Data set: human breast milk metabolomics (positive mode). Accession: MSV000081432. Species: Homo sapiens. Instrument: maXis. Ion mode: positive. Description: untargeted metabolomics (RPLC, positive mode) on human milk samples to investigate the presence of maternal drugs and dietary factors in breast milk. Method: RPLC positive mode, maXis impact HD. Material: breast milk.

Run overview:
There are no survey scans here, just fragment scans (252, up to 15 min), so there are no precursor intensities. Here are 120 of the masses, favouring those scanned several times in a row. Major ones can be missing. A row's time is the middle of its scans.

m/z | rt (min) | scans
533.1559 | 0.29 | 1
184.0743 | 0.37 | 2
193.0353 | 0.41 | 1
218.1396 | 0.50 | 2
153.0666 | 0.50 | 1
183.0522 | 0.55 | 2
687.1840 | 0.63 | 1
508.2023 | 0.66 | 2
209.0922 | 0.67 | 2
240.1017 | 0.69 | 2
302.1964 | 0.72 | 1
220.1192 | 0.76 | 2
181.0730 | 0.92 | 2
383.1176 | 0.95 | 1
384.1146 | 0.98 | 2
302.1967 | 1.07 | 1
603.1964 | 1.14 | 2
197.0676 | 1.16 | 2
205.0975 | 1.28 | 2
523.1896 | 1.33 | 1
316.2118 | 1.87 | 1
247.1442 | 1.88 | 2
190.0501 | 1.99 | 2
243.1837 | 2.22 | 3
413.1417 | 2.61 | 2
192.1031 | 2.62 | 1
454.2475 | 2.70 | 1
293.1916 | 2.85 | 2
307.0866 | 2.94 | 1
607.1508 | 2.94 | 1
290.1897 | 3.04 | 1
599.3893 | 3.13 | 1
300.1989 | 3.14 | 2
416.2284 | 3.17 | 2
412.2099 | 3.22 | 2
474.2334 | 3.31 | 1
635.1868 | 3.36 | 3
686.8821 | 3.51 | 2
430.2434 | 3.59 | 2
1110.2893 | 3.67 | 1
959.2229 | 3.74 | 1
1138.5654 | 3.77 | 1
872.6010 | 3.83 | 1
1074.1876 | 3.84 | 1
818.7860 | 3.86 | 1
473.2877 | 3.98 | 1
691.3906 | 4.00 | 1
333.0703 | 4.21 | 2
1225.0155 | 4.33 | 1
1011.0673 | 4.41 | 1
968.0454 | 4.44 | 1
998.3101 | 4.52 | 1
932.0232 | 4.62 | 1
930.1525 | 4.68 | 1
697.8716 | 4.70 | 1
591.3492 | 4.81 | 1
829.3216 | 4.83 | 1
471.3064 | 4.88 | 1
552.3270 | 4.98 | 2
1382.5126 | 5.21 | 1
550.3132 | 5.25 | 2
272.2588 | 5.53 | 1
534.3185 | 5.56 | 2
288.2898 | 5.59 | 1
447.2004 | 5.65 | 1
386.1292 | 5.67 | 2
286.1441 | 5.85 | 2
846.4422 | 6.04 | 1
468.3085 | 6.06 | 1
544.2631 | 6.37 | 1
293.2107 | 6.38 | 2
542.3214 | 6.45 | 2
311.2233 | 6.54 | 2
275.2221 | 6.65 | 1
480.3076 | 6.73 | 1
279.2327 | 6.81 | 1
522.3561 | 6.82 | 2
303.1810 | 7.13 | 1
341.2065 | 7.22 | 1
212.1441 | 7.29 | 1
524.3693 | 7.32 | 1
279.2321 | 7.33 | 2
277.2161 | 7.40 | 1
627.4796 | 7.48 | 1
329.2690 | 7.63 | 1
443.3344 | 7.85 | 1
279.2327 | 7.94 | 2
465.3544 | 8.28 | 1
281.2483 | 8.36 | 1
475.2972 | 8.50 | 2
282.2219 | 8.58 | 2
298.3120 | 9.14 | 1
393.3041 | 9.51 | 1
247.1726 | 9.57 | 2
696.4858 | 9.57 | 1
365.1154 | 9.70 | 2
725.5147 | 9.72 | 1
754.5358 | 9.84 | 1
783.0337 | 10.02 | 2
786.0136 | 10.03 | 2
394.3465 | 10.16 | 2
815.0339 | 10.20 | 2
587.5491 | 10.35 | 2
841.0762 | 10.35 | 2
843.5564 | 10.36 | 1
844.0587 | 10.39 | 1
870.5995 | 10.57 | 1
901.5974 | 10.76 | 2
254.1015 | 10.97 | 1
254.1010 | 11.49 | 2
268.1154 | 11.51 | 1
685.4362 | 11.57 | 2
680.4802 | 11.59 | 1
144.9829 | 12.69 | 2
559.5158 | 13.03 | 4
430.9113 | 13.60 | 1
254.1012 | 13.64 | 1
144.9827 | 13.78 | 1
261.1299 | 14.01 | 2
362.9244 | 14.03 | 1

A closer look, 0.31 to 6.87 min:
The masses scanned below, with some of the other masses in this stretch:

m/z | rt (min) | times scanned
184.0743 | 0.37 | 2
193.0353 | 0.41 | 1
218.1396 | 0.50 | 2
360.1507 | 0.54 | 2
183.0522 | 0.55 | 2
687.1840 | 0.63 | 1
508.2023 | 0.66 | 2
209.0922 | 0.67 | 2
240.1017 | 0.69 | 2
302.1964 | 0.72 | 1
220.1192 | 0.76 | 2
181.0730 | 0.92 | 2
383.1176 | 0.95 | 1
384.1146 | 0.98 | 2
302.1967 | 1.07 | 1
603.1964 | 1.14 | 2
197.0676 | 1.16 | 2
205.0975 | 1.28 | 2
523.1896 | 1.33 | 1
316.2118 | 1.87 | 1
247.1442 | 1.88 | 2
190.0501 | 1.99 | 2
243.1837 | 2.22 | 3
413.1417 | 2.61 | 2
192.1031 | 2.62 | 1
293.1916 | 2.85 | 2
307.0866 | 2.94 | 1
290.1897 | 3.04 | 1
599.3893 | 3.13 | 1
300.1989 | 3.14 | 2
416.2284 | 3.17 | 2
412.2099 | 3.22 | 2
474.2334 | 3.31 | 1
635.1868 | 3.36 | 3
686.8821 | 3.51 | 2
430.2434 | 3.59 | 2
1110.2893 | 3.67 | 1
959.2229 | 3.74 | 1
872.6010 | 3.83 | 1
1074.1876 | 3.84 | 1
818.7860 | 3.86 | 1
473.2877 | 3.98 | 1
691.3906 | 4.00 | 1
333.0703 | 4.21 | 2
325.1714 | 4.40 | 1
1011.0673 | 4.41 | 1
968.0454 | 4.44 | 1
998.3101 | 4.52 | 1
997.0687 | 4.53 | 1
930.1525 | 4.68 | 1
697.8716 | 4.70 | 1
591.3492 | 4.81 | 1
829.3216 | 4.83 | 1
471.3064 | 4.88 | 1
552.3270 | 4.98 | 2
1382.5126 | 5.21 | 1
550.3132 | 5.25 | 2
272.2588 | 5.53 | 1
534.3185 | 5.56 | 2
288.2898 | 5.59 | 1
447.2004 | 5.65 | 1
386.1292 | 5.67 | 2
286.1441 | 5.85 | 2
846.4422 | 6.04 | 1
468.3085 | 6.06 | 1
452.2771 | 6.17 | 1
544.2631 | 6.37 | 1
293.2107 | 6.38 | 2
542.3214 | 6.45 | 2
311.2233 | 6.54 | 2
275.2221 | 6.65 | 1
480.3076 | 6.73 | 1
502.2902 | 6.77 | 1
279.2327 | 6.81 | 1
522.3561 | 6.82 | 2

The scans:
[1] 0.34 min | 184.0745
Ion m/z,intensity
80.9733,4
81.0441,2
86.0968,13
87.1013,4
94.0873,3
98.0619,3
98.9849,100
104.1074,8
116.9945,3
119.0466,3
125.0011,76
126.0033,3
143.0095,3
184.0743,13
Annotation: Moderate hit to Phosphocholine, P(=O)([O-])(O)OCC[N+](C)(C)C; C5H14NO4P as [M+H]+. The formula is firmer than the structure.
Assigned peaks:
  184.0743 C5H15NO4P+ (precursor)
  125.0011 C2H6O4P+ (loss of C3H9N)
  104.1074 C5H14NO+ (loss of HPO3)
  98.9849 H4O4P+ (loss of C5H11N)
  86.0968 C5H12N+ (loss of H3PO4)
  80.9733 H2O3P+

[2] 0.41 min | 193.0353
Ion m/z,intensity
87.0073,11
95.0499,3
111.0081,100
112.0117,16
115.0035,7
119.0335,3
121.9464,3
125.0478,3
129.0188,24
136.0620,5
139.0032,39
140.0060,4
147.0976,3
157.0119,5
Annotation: C6H8O7, [M+H]+: Citric acid or an isomer (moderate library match). OC(=O)CC(O)(CC(=O)O)C(=O)O.
Assigned peaks:
  157.0119 C6H5O5+ (loss of 2 H2O)
  129.0188 C5H5O4+ (loss of CH2O2 + H2O)
  115.0035 C4H3O4+ (loss of C2H6O3)
  111.0081 C5H3O3+
  87.0073 C3H3O3+

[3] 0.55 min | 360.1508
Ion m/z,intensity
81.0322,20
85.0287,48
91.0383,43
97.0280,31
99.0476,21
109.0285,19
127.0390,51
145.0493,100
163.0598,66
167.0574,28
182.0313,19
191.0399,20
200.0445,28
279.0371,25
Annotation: Composition C12H26NO11+; not identified further.
Assigned peaks:
  182.0313 C4H8NO7+
  163.0598 C6H11O5+
  145.0493 C6H9O4+
  127.0390 C6H7O3+
  109.0285 C6H5O2+
  97.0280 C5H5O2+
  91.0383 C3H7O3+
  85.0287 C4H5O2+
  81.0322 C5H5O+

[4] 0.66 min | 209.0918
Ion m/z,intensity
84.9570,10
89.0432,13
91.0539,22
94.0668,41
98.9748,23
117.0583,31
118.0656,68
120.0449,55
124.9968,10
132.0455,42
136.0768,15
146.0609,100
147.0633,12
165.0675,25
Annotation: Tentative: Kynurenine (C10H12N2O3, [M+H]+), Nc1ccccc1C(=O)CC(N)C(=O)O, or a close isomer.
Assigned peaks:
  146.0609 C9H8NO+ (loss of CH5NO2)
  136.0768 C8H10NO+ (loss of C2H3NO2)
  132.0455 C8H6NO+ (loss of C2H7NO2)
  120.0449 C7H6NO+ (loss of C3H7NO2)
  118.0656 C8H8N+ (loss of C2H5NO3)
  94.0668 C6H8N+
  91.0539 C7H7+

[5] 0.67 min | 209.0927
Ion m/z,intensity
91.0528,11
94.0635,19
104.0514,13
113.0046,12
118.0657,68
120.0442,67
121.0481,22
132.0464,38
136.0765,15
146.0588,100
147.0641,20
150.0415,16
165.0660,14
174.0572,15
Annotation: Composition C10H13N2O3+; not identified further.
Chance of each structure for C10H12N2O3 [M+H]+:
  Kynurenine, Nc1ccccc1C(=O)CC(N)C(=O)O, p=0.28
  something else, p=0.72
Assigned peaks:
  165.0660 C8H9N2O2+ (loss of C2H4O)
  146.0588 C9H8NO+ (loss of CH5NO2)
  136.0765 C8H10NO+ (loss of C2H3NO2)
  120.0442 C7H6NO+ (loss of C3H7NO2)
  118.0657 C8H8N+ (loss of C2H5NO3)
  104.0514 C7H6N+
  91.0528 C7H7+

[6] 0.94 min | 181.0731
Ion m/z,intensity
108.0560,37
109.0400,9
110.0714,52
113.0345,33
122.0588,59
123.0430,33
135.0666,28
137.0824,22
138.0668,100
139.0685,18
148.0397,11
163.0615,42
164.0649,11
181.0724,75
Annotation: Formula C7H8N4O2, ion [M+H]+. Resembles Theobromine (Cn1cnc2c1c(=O)[nH]c(=O)n2C) but not peak for peak; possibly an isomer.
Assigned peaks:
  181.0724 C7H9N4O2+ (precursor)
  163.0615 C7H7N4O+ (loss of H2O)
  138.0668 C6H8N3O+ (loss of HNCO)
  137.0824 C6H9N4+ (loss of CO2)
  135.0666 C6H7N4+ (loss of CH2O2)
  113.0345 C4H5N2O2+ (loss of C3H4N2)
  110.0714 C5H8N3+ (loss of C2HNO2)
  108.0560 C5H6N3+ (loss of C2H3NO2)

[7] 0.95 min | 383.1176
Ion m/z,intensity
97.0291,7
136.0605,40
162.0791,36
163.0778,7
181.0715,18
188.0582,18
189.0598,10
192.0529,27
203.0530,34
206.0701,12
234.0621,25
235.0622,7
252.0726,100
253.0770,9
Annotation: Likely Theobromine, Cn1cnc2c1c(=O)[nH]c(=O)n2C (C7H8N4O2, [2M+Na]+). Class: Imidazopyrimidines. This ion alone may not settle the call.
Assigned peaks:
  188.0582 C8H6N5O+
  97.0291 C5H5O2+

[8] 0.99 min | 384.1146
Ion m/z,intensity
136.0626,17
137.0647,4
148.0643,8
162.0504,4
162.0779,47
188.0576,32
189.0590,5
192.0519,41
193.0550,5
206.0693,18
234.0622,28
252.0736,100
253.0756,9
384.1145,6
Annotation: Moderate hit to S-N6-succinyladenosine, O=C(O)CC(Nc1ncnc2c1ncn2C1OC(CO)C(O)C1O)C(=O)O; C14H17N5O8 as [M+H]+. The formula is firmer than the structure.
Assigned peaks:
  384.1145 C14H18N5O8+ (precursor)
  252.0736 C9H10N5O4+
  136.0626 C5H6N5+

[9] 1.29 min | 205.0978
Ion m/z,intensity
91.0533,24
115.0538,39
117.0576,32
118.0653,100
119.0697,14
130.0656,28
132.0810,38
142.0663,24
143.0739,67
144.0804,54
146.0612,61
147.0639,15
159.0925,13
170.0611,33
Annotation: Tryptophan, C11H12N2O2, [M+H]+, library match (level 2). SMILES c12ccccc1[nH]cc2CC(N)C(=O)O.
Assigned peaks:
  170.0611 C11H8NO+ (loss of H2O + NH3)
  159.0925 C10H11N2+ tryptophan immonium
  146.0612 C9H8NO+ (loss of C2H5NO)
  144.0804 C10H10N+ (loss of CH3NO2)
  142.0663 C10H8N+ (loss of CH5NO2)
  132.0810 C9H10N+ (piece *Cc1c[nH]c2ccccc12)
  130.0656 C9H8N+ indolylmethyl (quinolinium)
  118.0653 C8H8N+ (piece *c1c[nH]c2ccccc12)
  115.0538 C9H7+ (loss of C2H6N2O2)
  91.0533 C7H7+

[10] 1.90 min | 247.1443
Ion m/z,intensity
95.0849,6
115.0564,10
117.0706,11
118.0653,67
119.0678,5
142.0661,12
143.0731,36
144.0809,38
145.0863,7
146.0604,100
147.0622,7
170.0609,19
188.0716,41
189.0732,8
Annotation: Composition C14H19N2O2+; not identified further.
Assigned peaks:
  188.0716 C11H10NO2+ (loss of C3H9N)
  170.0609 C11H8NO+
  146.0604 C9H8NO+
  144.0809 C10H10N+
  142.0661 C10H8N+
  118.0653 C8H8N+
  117.0706 C9H9+
  95.0849 C7H11+

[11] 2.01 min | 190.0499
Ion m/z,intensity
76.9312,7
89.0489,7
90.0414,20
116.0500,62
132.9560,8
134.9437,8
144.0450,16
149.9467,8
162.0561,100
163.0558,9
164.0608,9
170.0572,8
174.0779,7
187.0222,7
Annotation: C10H8NO3+; most likely C10H7NO3 as [M+H]+. No structure assigned.
Chance of each structure for C10H7NO3 [M+H]+:
  Kynurenic acid, O=C(O)c1cc(=O)c2ccccc2[nH]1, p=0.17
  8-hydroxy-2-quinolinecarboxylic acid, O=C(O)c1ccc2cccc(O)c2n1, p=0.10
  6-hydroxy-4-oxo-1H-quinoline-7-carbaldehyde, O=Cc1cc2[nH]ccc(=O)c2cc1O, p=0.03
  something else, p=0.70
Assigned peaks:
  162.0561 C9H8NO2+ (loss of CO)
  144.0450 C9H6NO+ (loss of CH2O2)
  116.0500 C8H6N+ (loss of C2H2O3)

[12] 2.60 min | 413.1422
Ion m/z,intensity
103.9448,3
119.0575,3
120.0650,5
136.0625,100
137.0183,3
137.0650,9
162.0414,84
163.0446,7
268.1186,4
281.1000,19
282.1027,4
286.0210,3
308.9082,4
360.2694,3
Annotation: Level 3: C15H20N6O8 | [M+H]+ | N6-Threonylcarbamoyladenosine or isomer | CC(O)C(NC(=O)Nc1ncnc2c1ncn2C1OC(CO)C(O)C1O)C(=O)O.
Assigned peaks:
  281.1000 C10H13N6O4+
  136.0625 C5H6N5+
  120.0650 C4H10NO3+

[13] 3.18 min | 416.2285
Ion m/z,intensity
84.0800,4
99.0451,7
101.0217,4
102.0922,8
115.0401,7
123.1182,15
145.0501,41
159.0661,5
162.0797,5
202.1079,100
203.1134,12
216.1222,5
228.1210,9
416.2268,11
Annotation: C20H34NO8+; most likely C20H33NO8 as [M+H]+. No structure assigned.
Chance of each structure for C20H33NO8 [M+H]+:
  COC(=O)CCC(=O)OC1CC(C)(C)N(CCOC(=O)CCC(=O)O)C(C)(C)C1 (in silico), p=0.21
  something else, p=0.79
Assigned peaks:
  416.2268 C20H34NO8+ (precursor)
  216.1222 C10H18NO4+
  202.1079 C9H16NO4+
  159.0661 C7H11O4+
  145.0501 C6H9O4+
  123.1182 C9H15+
  115.0401 C5H7O3+
  102.0922 C5H12NO+
  99.0451 C5H7O2+
  84.0800 C5H10N+

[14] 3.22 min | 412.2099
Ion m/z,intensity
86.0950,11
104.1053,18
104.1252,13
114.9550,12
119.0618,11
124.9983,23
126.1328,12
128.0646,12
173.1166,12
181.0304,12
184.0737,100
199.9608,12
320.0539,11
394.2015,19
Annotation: Best ion formula, uncertain: C17H35NO8P+.
Assigned peaks:
  394.2015 C17H33NO7P+ (loss of H2O)
  199.9608 C2H3NO8P+
  184.0737 C5H15NO4P+
  173.1166 C9H17O3+
  86.0950 C5H12N+

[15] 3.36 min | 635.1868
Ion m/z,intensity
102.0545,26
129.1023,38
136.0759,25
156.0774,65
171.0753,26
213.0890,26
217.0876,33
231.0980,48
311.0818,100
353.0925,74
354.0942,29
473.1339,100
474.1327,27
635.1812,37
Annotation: [M+H]+ of C24H34N4O14S; a weak lead is COc1cc(NS(=O)(=O)c2ccc(NC3OC(CO)C(OC4OC(CO)C(O)C(O)C4O)C(O)C3O)cc2)nc(OC)n1 or something close to it. This scan alone may not settle the call.
Assigned peaks:
  635.1812 C24H35N4O14S+ (precursor)
  311.0818 C12H15N4O4S+
  231.0980 C9H15N2O5+
  171.0753 C7H11N2O3+
  156.0774 C6H10N3O2+
  136.0759 C8H10NO+
  129.1023 C6H13N2O+
  102.0545 C4H8NO2+

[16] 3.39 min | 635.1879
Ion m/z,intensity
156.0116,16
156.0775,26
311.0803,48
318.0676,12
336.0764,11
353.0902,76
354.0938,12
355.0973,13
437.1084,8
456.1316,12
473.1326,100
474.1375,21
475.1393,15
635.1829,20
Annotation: [M+H]+ of C24H34N4O14S; probably COc1cc(NS(=O)(=O)c2ccc(NC3OC(CO)C(OC4OC(CO)C(O)C(O)C4O)C(O)C3O)cc2)nc(OC)n1 or a near isomer.
Assigned peaks:
  635.1829 C24H35N4O14S+ (precursor)
  156.0775 C6H10N3O2+
  156.0116 C6H6NO2S+

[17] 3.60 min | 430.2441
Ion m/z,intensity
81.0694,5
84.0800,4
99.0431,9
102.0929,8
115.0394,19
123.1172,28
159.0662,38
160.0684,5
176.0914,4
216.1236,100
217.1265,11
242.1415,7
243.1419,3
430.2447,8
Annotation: Likely COC(=O)CCC(=O)OCCN1C(C)(C)CC(OC(=O)CCC(=O)OC)CC1(C)C (C21H35NO8, [M+H]+). Class: Carboxylic acids and derivatives.
Chance of each structure for C21H35NO8 [M+H]+:
  COC(=O)CCC(=O)OCCN1C(C)(C)CC(OC(=O)CCC(=O)OC)CC1(C)C, p=0.78
  something else, p=0.22
Assigned peaks:
  430.2447 C21H36NO8+ (precursor)
  242.1415 C12H20NO4+
  216.1236 C10H18NO4+
  159.0662 C7H11O4+ (piece *CCOC(=O)CCC(=O)OC)
  123.1172 C9H15+
  115.0394 C5H7O3+ (piece *C(=O)CCC(=O)OC)
  102.0929 C5H12NO+
  99.0431 C5H7O2+
  81.0694 C6H9+

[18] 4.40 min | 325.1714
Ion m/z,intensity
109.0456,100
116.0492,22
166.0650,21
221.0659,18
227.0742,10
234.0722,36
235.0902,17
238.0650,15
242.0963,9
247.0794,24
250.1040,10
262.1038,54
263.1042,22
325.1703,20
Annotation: C20H21FN2O, seen as [M+H]+. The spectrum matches Citalopram, CN(C)CCCC1(c2ccc(F)cc2)OCc2cc(C#N)ccc21 (MSI level 2).
Assigned peaks:
  325.1703 C20H22FN2O+ (precursor)
  250.1040 C17H13FN+ (loss of C3H9NO)
  242.0963 C15H13FNO+ (loss of C5H9N)
  238.0650 C15H9FNO+ (piece *C1(c2ccc(F)cc2)OCc2cc(C#N)ccc21)
  235.0902 C17H12F+ (loss of C3H10N2O)
  109.0456 C7H6F+ fluorobenzyl

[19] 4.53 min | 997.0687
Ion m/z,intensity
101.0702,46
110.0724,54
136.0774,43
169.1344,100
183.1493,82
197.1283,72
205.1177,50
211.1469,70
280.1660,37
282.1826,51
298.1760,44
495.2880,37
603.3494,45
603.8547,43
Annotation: By mass alone: 101.0702 C4H9N2O+. No confident formula. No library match.

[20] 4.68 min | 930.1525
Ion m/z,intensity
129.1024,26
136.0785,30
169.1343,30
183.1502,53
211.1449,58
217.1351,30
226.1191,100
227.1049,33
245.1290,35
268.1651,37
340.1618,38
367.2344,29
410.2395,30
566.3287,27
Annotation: No confident formula. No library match.

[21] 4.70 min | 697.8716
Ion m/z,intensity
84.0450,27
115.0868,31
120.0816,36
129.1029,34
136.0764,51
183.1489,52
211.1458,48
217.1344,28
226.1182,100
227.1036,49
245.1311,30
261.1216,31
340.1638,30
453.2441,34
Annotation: By mass alone: 120.0816 C8H10N+, 115.0868 C5H11N2O+, 84.0450 C4H6NO+. Possible markers: 120.0816 (phenylalanine immonium), 84.0450 (glutamate or glutamine fragment). No confident formula. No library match.

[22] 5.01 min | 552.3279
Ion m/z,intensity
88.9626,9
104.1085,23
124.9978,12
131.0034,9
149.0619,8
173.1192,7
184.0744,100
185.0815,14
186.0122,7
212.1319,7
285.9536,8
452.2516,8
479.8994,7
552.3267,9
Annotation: Composition C26H51NO9P+; not identified further. This scan alone may not settle the call.
Assigned peaks:
  552.3267 C26H51NO9P+ (precursor)
  185.0815 C9H13O4+
  173.1192 C9H17O3+
  104.1085 C5H14NO+

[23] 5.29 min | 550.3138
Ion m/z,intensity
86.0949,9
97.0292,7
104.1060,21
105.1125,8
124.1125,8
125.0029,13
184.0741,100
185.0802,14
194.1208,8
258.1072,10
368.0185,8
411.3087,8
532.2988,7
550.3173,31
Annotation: Best ion formula, uncertain: C26H49NO9P+. This scan alone may not settle the call.
Assigned peaks:
  550.3173 C26H49NO9P+ (precursor)
  411.3087 C24H43O5+
  184.0741 C5H15NO4P+
  124.1125 C8H14N+
  104.1060 C5H14NO+
  97.0292 C5H5O2+

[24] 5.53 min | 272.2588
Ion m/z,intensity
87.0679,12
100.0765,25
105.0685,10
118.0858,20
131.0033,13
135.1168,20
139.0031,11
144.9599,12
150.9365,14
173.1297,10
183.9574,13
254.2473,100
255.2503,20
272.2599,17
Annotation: Composition C16H34NO2+; not identified further.
Assigned peaks:
  272.2599 C16H34NO2+ (precursor)
  254.2473 C16H32NO+ (loss of H2O)
  135.1168 C10H15+
  118.0858 C5H12NO2+
  105.0685 C8H9+
  100.0765 C5H10NO+

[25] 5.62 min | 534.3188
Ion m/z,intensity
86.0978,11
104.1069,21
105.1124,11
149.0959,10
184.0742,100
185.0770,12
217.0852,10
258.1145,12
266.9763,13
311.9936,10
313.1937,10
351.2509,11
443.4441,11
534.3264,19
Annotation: Best ion formula, uncertain: C26H49NO8P+. Class: Glycerophospholipids.
Assigned peaks:
  534.3264 C26H49NO8P+ (precursor)
  351.2509 C21H35O4+
  313.1937 C17H30O3P+
  258.1145 C15H16NO3+
  149.0959 C10H13O+
  104.1069 C5H14NO+
  86.0978 C5H12N+

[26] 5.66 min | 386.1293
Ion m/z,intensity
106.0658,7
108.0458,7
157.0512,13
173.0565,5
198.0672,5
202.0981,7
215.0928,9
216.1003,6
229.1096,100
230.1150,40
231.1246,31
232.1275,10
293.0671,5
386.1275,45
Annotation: C18H20N5O3S+; most likely C18H19N5O3S as [M+H]+. No structure assigned.
Chance of each structure for C18H19N5O3S [M+H]+:
  COc1cc(NS(=O)(=O)c2ccc(N)cc2)nc(N(C)c2ccccc2)n1 (in silico), p=0.10
  something else, p=0.90
Assigned peaks:
  386.1275 C18H20N5O3S+ (precursor)
  293.0671 C15H9N4O3+
  231.1246 C12H15N4O+
  229.1096 C12H13N4O+
  215.0928 C11H11N4O+
  202.0981 C11H12N3O+
  157.0512 C8H5N4+
  108.0458 C6H6NO+
  106.0658 C7H8N+

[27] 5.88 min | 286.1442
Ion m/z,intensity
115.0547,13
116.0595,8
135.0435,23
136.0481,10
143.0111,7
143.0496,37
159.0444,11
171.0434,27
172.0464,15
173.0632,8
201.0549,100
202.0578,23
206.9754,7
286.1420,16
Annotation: Composition C17H20NO3+; not identified further. This scan alone may not settle the call.
Assigned peaks:
  286.1420 C17H20NO3+ (precursor)
  201.0549 C12H9O3+ (loss of C5H11N)
  171.0434 C11H7O2+
  159.0444 C10H7O2+
  143.0496 C10H7O+
  135.0435 C8H7O2+
  115.0547 C9H7+

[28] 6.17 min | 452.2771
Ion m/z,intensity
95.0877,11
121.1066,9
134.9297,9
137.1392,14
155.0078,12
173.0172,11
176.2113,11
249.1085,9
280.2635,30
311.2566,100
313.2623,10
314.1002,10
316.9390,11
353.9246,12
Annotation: Level 3: LPE 16:1 | C21H42NO7P | [M+H]+.
Assigned peaks:
  311.2566 C19H35O3+
  280.2635 C18H34NO+

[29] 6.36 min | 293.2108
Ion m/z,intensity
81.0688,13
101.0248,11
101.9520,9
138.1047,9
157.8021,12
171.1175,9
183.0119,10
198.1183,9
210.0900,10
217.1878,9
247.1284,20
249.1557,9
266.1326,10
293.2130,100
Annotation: Composition C18H29O3+; not identified further. This scan alone may not settle the call.

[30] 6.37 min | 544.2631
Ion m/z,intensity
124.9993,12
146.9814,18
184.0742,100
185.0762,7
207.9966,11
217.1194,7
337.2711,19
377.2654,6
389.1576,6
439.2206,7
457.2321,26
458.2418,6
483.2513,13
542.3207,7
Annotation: Best ion formula, uncertain: C24H44NNaO9P+. This ion alone may not settle the call.
Assigned peaks:
  483.2513 C23H41NaO7P+ (loss of CH3NO2)
  439.2206 C21H37NaO6P+
  377.2654 C21H38NaO4+
  217.1194 C12H18NaO2+
  146.9814 C2H5NaO4P+

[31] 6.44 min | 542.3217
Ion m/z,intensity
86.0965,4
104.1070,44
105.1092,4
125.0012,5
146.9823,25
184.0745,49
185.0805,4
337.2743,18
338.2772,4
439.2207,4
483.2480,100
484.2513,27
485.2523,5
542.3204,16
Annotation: C26H50NNaO7P+; most likely C26H50NO7P as [M+Na]+. No structure assigned.
Assigned peaks:
  542.3204 C26H50NNaO7P+ (precursor)
  483.2480 C23H41NaO7P+ (loss of C3H9N)
  439.2207 C21H37NaO6P+
  146.9823 C2H5NaO4P+
  104.1070 C5H14NO+
  86.0965 C5H12N+

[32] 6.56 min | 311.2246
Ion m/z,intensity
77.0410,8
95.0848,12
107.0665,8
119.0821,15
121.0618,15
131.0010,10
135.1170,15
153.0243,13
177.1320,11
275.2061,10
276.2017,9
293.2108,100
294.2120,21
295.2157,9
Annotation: Best ion formula, uncertain: C18H31O4+.
Assigned peaks:
  293.2108 C18H29O3+ (loss of H2O)
  135.1170 C10H15+
  95.0848 C7H11+

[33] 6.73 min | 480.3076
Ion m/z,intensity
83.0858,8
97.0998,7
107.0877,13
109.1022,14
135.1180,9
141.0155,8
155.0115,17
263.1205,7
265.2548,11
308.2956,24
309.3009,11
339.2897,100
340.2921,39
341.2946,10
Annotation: lysophosphatidylethanolamine; LPE 18:1; C23H46NO7P; [M+H]+.
Assigned peaks:
  339.2897 C21H39O3+
  308.2956 C20H38NO+
  265.2548 C18H33O+
  135.1180 C10H15+
  109.1022 C8H13+
  97.0998 C7H13+
  83.0858 C6H11+

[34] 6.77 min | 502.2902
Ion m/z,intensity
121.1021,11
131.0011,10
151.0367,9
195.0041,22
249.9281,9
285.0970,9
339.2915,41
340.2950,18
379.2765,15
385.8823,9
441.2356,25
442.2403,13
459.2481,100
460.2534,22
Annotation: Appears at about the same time as scan 33, and the two masses fit one molecule, C23H46NO7P, as [M+H]+ there and [M+Na]+ here. The ion is then C23H46NNaO7P+.
Assigned peaks:
  459.2481 C21H41NaO7P+ (loss of C2H5N)
  441.2356 C21H39NaO6P+ (loss of C2H7NO)
  339.2915 C21H39O3+
  151.0367 C6H8NaO3+
  121.1021 C9H13+

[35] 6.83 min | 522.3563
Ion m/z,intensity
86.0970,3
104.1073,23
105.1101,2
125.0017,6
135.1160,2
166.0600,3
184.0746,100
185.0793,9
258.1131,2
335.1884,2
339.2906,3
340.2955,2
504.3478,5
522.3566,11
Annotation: [M+H]+ of LPC 18:1, C26H52NO7P (rule-based lipid annotation).
Assigned peaks:
  522.3566 C26H53NO7P+ (precursor)
  504.3478 C26H51NO6P+ (loss of H2O)
  125.0017 C2H6O4P+
  104.1073 C5H14NO+

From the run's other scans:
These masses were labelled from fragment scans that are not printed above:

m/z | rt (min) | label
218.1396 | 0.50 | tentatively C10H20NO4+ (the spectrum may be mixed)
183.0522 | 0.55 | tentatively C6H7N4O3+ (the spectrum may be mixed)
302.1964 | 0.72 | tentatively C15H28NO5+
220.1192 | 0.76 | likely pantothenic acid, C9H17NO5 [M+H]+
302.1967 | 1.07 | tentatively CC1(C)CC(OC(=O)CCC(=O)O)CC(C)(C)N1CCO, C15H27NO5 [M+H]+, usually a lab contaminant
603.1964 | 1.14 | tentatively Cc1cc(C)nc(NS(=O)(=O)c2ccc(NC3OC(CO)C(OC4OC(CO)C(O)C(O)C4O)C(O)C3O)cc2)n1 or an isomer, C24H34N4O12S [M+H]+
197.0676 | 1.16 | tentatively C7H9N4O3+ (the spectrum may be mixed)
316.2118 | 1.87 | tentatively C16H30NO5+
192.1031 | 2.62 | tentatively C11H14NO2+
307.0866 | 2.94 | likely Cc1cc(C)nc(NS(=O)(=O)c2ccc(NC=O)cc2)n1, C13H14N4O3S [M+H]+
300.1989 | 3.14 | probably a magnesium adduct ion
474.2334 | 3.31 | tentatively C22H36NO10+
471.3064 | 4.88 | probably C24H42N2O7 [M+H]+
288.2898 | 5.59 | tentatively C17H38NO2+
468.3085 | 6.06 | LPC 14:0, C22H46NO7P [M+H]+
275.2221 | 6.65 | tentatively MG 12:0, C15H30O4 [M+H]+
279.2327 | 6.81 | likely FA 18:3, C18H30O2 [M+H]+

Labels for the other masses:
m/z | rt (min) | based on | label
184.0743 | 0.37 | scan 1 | tentatively Phosphocholine or an isomer, C5H14NO4P [M+H]+
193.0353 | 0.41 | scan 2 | tentatively Citric acid or an isomer, C6H8O7 [M+H]+
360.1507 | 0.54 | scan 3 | C12H26NO11+
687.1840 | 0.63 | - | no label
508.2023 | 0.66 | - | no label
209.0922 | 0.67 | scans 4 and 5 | tentatively Kynurenine or an isomer, C10H12N2O3 [M+H]+
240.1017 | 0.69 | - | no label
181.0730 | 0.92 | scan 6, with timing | probably [M+H]+ of the molecule that gives 383.1176 (likely Theobromine)
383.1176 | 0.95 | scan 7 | likely Theobromine, C7H8N4O2 [2M+Na]+
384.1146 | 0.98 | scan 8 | tentatively S-N6-succinyladenosine or an isomer, C14H17N5O8 [M+H]+
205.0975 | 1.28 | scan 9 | putatively Tryptophan, C11H12N2O2 [M+H]+
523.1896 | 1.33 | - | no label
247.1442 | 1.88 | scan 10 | C14H19N2O2+
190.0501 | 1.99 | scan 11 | probably C10H7NO3 [M+H]+
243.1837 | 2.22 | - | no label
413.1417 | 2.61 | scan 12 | tentatively N6-Threonylcarbamoyladenosine or an isomer, C15H20N6O8 [M+H]+
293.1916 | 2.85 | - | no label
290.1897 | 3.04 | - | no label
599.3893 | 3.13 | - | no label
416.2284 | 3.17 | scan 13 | probably C20H33NO8 [M+H]+
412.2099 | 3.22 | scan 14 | tentatively C17H35NO8P+
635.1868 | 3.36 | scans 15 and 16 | likely COc1cc(NS(=O)(=O)c2ccc(NC3OC(CO)C(OC4OC(CO)C(O)C(O)C4O)C(O)C3O)cc2)nc(OC)n1 or an isomer, C24H34N4O14S [M+H]+
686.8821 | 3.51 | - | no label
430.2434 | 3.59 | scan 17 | likely COC(=O)CCC(=O)OCCN1C(C)(C)CC(OC(=O)CCC(=O)OC)CC1(C)C, C21H35NO8 [M+H]+, usually a lab contaminant
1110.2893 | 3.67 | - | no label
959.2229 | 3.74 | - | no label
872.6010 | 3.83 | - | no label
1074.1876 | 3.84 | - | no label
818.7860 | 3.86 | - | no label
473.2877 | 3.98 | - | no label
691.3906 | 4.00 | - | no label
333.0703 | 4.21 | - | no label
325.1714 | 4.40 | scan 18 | putatively Citalopram, C20H21FN2O [M+H]+
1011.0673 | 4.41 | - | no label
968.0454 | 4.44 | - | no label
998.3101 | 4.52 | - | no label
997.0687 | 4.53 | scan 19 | no label
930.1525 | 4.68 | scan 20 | no label
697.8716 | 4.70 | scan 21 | no label
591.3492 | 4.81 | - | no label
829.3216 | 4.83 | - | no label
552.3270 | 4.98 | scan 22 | probably C26H51NO9P+
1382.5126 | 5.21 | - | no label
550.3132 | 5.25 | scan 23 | tentatively C26H49NO9P+
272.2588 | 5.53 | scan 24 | C16H34NO2+
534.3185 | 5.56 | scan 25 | tentatively C26H49NO8P+
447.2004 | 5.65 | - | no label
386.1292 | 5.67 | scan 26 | probably C18H19N5O3S [M+H]+
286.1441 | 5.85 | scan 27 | probably C17H20NO3+
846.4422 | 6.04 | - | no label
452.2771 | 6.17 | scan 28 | LPE 16:1, C21H42NO7P [M+H]+
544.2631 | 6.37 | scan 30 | tentatively C24H44NNaO9P+
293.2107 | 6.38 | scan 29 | probably C18H29O3+
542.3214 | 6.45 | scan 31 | probably C26H50NO7P [M+Na]+
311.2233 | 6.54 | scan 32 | tentatively C18H31O4+
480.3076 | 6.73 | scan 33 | LPE 18:1, C23H46NO7P [M+H]+
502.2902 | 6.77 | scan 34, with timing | probably [M+Na]+ of the molecule that gives 480.3076 (LPE 18:1)
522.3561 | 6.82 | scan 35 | LPC 18:1, C26H52NO7P [M+H]+

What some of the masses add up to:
- At 0.95 min, 2 masses probably come from one molecule, likely Theobromine (C7H8N4O2): 383.1176 [2M+Na]+ and 181.0730 [M+H]+.
- At 6.73 min, 2 masses probably come from one molecule, LPE 18:1 (C23H46NO7P): 480.3076 [M+H]+ and 502.2902 [M+Na]+.